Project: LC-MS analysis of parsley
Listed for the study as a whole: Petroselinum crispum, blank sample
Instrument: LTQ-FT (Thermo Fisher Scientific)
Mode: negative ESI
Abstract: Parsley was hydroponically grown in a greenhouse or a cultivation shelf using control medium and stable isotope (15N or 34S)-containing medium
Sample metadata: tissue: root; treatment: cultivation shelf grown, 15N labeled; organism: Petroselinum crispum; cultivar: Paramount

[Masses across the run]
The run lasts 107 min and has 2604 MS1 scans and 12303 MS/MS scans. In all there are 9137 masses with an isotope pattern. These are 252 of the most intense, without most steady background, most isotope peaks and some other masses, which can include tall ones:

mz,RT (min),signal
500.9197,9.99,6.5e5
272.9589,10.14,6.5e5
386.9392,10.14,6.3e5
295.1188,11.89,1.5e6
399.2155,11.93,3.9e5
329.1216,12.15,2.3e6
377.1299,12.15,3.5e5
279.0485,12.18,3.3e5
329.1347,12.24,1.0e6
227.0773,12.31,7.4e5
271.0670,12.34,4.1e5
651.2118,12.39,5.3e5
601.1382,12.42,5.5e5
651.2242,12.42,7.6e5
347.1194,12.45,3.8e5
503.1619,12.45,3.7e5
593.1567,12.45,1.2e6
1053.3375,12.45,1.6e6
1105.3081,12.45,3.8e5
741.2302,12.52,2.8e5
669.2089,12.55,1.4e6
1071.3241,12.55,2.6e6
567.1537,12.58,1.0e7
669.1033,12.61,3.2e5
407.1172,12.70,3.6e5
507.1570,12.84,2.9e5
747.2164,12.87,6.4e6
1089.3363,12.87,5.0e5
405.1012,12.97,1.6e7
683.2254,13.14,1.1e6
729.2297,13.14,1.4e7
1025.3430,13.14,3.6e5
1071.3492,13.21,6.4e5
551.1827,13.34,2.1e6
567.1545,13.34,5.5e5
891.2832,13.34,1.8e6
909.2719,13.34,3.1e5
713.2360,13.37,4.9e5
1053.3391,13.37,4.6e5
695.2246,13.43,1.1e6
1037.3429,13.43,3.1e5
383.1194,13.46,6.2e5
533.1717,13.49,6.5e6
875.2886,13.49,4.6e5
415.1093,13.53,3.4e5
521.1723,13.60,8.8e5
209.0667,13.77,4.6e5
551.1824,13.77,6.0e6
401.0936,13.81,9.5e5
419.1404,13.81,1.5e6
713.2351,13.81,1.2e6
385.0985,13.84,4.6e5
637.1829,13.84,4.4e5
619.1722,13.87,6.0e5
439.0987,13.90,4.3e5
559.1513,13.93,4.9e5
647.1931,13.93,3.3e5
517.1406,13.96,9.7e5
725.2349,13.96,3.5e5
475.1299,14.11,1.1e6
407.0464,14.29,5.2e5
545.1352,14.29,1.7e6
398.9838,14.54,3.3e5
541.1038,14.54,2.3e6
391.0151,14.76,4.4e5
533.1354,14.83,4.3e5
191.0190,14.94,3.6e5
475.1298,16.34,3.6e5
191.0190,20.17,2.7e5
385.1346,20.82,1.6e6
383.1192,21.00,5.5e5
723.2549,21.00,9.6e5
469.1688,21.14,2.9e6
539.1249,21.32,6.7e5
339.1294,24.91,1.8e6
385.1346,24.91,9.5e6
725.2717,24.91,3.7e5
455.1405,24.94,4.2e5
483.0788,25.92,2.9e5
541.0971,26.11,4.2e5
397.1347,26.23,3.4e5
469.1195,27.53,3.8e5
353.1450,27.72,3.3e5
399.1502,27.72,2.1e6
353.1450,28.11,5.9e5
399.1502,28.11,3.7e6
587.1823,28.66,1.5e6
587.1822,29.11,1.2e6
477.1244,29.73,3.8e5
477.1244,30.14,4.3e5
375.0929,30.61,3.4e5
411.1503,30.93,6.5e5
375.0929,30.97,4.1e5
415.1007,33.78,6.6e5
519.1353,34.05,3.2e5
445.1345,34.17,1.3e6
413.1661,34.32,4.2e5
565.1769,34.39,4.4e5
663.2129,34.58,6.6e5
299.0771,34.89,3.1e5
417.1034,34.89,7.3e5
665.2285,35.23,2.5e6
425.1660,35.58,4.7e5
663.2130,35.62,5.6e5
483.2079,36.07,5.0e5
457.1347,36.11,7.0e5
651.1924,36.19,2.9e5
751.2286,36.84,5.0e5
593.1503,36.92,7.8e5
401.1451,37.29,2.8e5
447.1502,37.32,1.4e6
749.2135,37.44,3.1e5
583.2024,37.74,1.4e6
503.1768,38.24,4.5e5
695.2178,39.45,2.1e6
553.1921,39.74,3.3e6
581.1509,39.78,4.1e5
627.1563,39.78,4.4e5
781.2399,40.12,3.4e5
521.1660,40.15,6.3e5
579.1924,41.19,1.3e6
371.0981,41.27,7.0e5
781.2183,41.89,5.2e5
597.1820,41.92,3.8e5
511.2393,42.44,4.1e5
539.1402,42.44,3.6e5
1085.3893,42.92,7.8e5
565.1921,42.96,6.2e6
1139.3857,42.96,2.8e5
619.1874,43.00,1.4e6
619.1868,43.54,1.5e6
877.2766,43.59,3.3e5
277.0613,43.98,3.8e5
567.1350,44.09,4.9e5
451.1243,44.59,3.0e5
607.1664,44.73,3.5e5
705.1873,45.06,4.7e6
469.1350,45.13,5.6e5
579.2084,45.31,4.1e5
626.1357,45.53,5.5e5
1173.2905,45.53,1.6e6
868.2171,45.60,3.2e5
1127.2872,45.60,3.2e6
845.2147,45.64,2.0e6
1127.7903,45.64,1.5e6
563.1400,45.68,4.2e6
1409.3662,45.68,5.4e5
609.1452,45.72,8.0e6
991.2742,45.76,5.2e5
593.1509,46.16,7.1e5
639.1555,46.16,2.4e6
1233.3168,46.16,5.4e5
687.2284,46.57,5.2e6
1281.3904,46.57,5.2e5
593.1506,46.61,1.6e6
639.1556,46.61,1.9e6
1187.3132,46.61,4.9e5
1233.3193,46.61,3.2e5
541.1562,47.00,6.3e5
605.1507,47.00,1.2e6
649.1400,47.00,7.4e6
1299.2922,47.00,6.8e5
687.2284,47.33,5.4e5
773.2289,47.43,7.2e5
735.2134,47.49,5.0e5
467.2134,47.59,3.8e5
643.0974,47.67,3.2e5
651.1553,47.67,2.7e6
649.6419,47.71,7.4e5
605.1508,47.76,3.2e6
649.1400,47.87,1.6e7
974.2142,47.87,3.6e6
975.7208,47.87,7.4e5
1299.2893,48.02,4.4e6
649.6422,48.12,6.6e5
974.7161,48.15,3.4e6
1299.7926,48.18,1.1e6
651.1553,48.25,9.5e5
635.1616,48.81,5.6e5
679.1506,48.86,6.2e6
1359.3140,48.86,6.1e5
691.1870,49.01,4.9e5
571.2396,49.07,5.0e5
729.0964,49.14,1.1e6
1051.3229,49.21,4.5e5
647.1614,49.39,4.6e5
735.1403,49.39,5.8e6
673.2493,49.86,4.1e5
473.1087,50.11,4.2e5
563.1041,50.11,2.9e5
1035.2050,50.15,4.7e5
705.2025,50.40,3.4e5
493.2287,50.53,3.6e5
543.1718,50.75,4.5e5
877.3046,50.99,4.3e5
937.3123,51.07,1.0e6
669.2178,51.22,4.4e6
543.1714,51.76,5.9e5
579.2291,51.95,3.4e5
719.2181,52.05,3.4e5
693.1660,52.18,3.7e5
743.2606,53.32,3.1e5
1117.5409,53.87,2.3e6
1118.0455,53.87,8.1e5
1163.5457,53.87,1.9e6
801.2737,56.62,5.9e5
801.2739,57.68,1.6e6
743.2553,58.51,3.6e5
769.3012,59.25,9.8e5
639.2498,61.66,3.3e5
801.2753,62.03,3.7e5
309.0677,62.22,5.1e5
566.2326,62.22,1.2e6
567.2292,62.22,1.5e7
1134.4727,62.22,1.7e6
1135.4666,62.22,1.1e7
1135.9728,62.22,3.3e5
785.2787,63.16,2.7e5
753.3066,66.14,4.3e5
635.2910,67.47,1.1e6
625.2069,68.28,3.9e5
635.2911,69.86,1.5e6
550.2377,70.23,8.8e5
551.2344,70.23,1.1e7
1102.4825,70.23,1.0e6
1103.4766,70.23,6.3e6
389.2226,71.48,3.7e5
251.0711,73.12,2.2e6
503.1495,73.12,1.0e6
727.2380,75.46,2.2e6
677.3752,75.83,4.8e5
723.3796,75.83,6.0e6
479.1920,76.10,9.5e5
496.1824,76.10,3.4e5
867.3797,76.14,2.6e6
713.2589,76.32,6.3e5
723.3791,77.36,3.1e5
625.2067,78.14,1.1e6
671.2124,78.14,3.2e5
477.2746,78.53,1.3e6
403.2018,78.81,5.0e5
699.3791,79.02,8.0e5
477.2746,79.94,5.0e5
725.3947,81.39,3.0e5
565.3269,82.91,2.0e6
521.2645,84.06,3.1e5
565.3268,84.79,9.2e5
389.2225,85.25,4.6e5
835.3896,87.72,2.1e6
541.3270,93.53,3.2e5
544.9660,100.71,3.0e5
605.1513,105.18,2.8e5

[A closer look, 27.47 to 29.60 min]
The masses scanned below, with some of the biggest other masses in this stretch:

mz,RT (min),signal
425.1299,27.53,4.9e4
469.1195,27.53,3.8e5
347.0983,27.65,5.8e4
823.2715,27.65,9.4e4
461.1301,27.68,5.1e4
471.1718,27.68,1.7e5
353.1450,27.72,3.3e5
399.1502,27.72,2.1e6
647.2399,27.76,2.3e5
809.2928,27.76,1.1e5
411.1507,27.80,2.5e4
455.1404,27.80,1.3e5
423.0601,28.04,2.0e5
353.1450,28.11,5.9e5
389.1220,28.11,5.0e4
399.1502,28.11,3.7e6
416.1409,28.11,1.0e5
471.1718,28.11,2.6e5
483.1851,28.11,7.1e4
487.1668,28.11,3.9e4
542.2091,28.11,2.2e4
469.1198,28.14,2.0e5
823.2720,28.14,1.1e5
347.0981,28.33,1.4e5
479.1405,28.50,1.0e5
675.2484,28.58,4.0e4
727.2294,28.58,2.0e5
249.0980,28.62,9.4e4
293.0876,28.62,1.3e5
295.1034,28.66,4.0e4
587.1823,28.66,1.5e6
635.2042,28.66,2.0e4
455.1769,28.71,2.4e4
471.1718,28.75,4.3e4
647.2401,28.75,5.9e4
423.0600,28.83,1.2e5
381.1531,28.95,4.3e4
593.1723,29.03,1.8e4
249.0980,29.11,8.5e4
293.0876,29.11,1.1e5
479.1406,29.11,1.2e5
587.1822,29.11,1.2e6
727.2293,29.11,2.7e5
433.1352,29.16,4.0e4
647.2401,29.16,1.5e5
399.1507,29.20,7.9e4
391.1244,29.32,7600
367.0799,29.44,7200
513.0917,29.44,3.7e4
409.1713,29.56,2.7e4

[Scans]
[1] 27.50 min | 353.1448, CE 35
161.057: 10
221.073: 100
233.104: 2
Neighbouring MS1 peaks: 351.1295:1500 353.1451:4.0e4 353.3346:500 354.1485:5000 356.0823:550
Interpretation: Best ion formula, uncertain: C14H25O10-. Some main peaks are unassigned, so the spectrum may be mixed.

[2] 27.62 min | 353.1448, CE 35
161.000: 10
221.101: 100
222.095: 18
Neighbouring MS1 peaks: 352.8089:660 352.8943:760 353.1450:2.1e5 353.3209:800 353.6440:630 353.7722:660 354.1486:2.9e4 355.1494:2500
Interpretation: Best ion formula, uncertain: C14H25O10-.

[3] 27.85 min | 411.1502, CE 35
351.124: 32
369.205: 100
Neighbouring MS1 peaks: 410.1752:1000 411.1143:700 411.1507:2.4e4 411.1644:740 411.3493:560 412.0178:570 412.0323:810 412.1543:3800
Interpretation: Best ion formula, uncertain: C16H27O12-. Some main peaks are unassigned, so the spectrum may be mixed.

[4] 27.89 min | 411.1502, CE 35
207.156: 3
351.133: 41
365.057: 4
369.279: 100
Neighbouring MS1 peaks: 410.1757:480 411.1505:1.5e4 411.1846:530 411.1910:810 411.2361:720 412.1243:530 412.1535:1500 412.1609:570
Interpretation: Best ion formula, uncertain: C16H27O12-. Some main peaks are unassigned, so the spectrum may be mixed.

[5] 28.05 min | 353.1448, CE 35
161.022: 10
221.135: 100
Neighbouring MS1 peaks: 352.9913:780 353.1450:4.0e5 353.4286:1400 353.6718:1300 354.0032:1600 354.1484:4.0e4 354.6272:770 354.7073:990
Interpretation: Best ion formula, uncertain: C14H25O10-. Some main peaks are unassigned, so the spectrum may be mixed.

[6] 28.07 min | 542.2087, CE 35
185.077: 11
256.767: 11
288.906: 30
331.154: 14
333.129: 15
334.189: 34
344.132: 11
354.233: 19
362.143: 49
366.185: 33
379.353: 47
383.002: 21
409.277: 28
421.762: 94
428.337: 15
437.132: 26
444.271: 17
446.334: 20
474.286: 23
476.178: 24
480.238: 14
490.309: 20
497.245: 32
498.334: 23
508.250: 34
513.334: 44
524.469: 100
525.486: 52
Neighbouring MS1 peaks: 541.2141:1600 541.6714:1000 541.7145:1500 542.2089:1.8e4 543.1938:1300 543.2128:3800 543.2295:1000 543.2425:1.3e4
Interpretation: Best ion formula, uncertain: C21H36NO15-. Some main peaks are unassigned, so the spectrum may be mixed.

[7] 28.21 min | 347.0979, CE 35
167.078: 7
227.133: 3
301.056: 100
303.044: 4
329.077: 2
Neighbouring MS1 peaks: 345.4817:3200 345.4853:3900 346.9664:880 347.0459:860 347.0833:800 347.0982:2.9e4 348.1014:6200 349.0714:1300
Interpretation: Precursor loses C2H6O to 301.056. Tentative formulas, best first: C14H19O10- 0.82. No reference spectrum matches.

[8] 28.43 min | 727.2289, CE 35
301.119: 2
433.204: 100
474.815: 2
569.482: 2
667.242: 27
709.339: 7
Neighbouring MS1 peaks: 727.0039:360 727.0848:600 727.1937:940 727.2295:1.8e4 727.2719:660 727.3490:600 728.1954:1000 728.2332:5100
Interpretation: Tentative formulas, best first: C23H44N4O20P- 0.59. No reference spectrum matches.

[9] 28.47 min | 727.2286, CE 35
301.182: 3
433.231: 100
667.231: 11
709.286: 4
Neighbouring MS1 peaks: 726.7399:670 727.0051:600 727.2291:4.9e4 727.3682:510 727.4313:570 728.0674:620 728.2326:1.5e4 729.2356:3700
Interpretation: Tentative formulas, best first: C29H43O21- 0.70. Top candidate: [M-H]- of C29H44O21. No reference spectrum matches.

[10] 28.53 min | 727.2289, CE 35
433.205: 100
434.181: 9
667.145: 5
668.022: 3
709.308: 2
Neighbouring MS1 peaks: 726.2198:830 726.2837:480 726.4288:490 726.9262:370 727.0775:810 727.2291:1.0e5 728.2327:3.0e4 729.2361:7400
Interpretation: Tentative formulas, best first: C23H44N4O20P- 0.29. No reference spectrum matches.

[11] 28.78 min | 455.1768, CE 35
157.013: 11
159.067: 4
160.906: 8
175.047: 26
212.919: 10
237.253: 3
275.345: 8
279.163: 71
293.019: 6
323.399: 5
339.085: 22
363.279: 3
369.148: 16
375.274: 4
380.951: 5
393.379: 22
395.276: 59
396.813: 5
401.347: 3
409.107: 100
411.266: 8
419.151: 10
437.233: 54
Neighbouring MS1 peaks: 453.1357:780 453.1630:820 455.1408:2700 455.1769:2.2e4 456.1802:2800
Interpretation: Best ion formula, uncertain: C18H31O13-. This ion alone may not settle the call. Some main peaks are unassigned, so the spectrum may be mixed.

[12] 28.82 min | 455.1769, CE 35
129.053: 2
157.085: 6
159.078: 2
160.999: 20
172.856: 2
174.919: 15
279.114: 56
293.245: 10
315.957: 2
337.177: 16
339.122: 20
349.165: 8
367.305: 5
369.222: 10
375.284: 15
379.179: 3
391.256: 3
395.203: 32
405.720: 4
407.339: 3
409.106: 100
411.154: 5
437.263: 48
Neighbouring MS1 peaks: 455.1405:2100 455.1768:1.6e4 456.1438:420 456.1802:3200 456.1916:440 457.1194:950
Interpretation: Best ion formula, uncertain: C18H31O13-. This ion alone may not settle the call. Some main peaks are unassigned, so the spectrum may be mixed.

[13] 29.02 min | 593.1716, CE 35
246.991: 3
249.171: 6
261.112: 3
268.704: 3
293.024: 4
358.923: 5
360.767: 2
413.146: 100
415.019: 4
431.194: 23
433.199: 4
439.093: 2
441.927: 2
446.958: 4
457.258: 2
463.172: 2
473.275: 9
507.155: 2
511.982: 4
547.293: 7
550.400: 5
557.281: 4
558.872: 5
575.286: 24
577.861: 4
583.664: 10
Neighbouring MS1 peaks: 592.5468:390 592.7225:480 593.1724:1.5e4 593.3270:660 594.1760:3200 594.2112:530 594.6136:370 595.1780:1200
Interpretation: Tentative formulas, best first: C24H33O17- 0.46. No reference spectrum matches.

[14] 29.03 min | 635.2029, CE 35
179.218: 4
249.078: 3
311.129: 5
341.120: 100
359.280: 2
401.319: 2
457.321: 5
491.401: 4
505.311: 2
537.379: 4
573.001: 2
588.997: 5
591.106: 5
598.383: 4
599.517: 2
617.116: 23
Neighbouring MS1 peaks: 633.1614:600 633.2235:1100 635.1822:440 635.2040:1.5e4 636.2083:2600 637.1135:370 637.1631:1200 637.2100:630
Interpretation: Tentative formulas, best first: C23H39O20- 0.38; C36H31N2O9- 0.24. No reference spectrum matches.

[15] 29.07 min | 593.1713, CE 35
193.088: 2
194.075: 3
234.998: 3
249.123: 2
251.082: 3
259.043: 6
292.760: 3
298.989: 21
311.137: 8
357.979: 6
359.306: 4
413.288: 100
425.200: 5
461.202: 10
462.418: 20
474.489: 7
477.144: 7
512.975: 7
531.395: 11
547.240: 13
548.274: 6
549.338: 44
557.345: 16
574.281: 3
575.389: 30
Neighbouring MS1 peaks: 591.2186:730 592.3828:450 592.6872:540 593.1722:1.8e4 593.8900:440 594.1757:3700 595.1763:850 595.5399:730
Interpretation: Best ion formula, uncertain: C24H33O17-. Some main peaks are unassigned, so the spectrum may be mixed.

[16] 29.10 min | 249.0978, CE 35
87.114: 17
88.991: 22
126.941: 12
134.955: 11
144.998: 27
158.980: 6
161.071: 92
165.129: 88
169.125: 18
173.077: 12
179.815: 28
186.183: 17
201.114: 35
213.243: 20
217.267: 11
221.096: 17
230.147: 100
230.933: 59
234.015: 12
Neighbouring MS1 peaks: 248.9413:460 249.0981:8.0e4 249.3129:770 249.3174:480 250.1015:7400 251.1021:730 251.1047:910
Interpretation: Best ion formula, uncertain: C10H17O7-. Some main peaks are unassigned, so the spectrum may be mixed.

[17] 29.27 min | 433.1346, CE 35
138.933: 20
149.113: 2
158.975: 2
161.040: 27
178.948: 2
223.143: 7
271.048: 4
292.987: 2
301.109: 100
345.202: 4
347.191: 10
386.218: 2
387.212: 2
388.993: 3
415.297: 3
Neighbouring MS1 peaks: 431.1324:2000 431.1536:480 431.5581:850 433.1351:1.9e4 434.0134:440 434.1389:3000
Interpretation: Best ion formula, uncertain: C18H25O12-. This scan alone may not settle the call. Confidence 0.80.
Peak assignments: 301.109 C17H17O5-

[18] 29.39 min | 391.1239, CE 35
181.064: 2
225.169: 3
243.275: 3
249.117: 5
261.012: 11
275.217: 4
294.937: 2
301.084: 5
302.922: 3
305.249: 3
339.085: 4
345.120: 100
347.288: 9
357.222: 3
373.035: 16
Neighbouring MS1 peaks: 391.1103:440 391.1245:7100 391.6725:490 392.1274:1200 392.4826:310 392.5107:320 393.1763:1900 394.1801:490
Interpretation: Best ion formula, uncertain: C16H23O11-. Confidence 0.89.
Peak assignments: 345.120 C15H21O9- loss of CH2O2

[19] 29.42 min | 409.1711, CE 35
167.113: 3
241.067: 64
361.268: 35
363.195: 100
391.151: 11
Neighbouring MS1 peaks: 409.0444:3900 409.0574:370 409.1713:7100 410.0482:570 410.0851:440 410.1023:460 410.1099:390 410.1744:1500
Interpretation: Composition C17H29O11-; not identified further. This scan alone may not settle the call. Some main peaks are unassigned, so the spectrum may be mixed.

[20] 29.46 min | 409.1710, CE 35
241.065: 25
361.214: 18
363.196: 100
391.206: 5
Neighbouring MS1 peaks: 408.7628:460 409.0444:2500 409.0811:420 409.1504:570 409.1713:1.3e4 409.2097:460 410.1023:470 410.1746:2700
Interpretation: Best ion formula, uncertain: C17H29O11-. This scan alone may not settle the call. Some main peaks are unassigned, so the spectrum may be mixed.

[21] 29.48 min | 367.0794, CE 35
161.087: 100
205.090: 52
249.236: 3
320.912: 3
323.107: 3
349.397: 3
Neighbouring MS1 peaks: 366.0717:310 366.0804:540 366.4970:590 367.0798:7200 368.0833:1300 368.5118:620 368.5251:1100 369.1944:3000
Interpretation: Tentative formulas, best first: C16H19N2O4S2- 0.86. Top candidate: [M-H]- of C16H20N2O4S2. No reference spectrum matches.

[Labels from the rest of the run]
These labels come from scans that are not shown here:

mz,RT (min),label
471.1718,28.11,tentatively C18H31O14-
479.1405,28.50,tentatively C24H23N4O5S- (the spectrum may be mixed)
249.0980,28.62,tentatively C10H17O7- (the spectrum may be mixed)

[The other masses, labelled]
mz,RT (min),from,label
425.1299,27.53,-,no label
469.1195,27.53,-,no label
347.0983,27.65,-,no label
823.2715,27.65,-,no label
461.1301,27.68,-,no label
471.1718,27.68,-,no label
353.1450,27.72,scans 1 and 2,tentatively C14H25O10- (the spectrum may be mixed)
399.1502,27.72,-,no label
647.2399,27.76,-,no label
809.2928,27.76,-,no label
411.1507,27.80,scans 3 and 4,tentatively C16H27O12- (the spectrum may be mixed)
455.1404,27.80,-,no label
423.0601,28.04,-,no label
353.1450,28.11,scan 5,"tentatively C14H25O10- (the spectrum may be mixed), which with 399.1502, 389.1220 and 416.1409 fits [M-H]- of C14H26O10"
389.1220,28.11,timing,probably [M+Cl]- of the molecule that gives 353.1450 (tentatively C14H26O10)
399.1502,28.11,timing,probably [M+HCOO]- of the molecule that gives 353.1450 (tentatively C14H26O10)
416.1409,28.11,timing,probably [M+NO3]- of the molecule that gives 353.1450 (tentatively C14H26O10)
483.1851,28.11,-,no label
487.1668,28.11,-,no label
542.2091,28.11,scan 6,tentatively C21H36NO15- (the spectrum may be mixed)
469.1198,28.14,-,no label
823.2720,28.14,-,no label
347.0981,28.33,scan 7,no label
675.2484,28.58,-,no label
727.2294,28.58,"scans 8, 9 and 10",no label
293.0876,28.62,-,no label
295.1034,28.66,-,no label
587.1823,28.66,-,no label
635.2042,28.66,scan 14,no label
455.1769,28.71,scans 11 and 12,tentatively C18H31O13- (the spectrum may be mixed)
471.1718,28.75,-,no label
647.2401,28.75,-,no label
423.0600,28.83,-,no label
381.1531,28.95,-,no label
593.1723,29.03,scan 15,tentatively C24H33O17- (the spectrum may be mixed)
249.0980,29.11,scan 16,tentatively C10H17O7- (the spectrum may be mixed)
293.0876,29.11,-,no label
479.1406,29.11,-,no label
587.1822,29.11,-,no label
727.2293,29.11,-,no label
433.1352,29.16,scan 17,tentatively C18H25O12-
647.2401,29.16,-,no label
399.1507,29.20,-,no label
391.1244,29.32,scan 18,tentatively C16H23O11-
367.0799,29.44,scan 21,no label
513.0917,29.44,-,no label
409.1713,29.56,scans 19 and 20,probably C17H29O11- (the spectrum may be mixed)

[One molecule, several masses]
- At 28.11 min, 4 masses probably come from one molecule, C14H26O10: 353.1450 [M-H]-, 399.1502 [M+HCOO]-, 389.1220 [M+Cl]- and 416.1409 [M+NO3]-.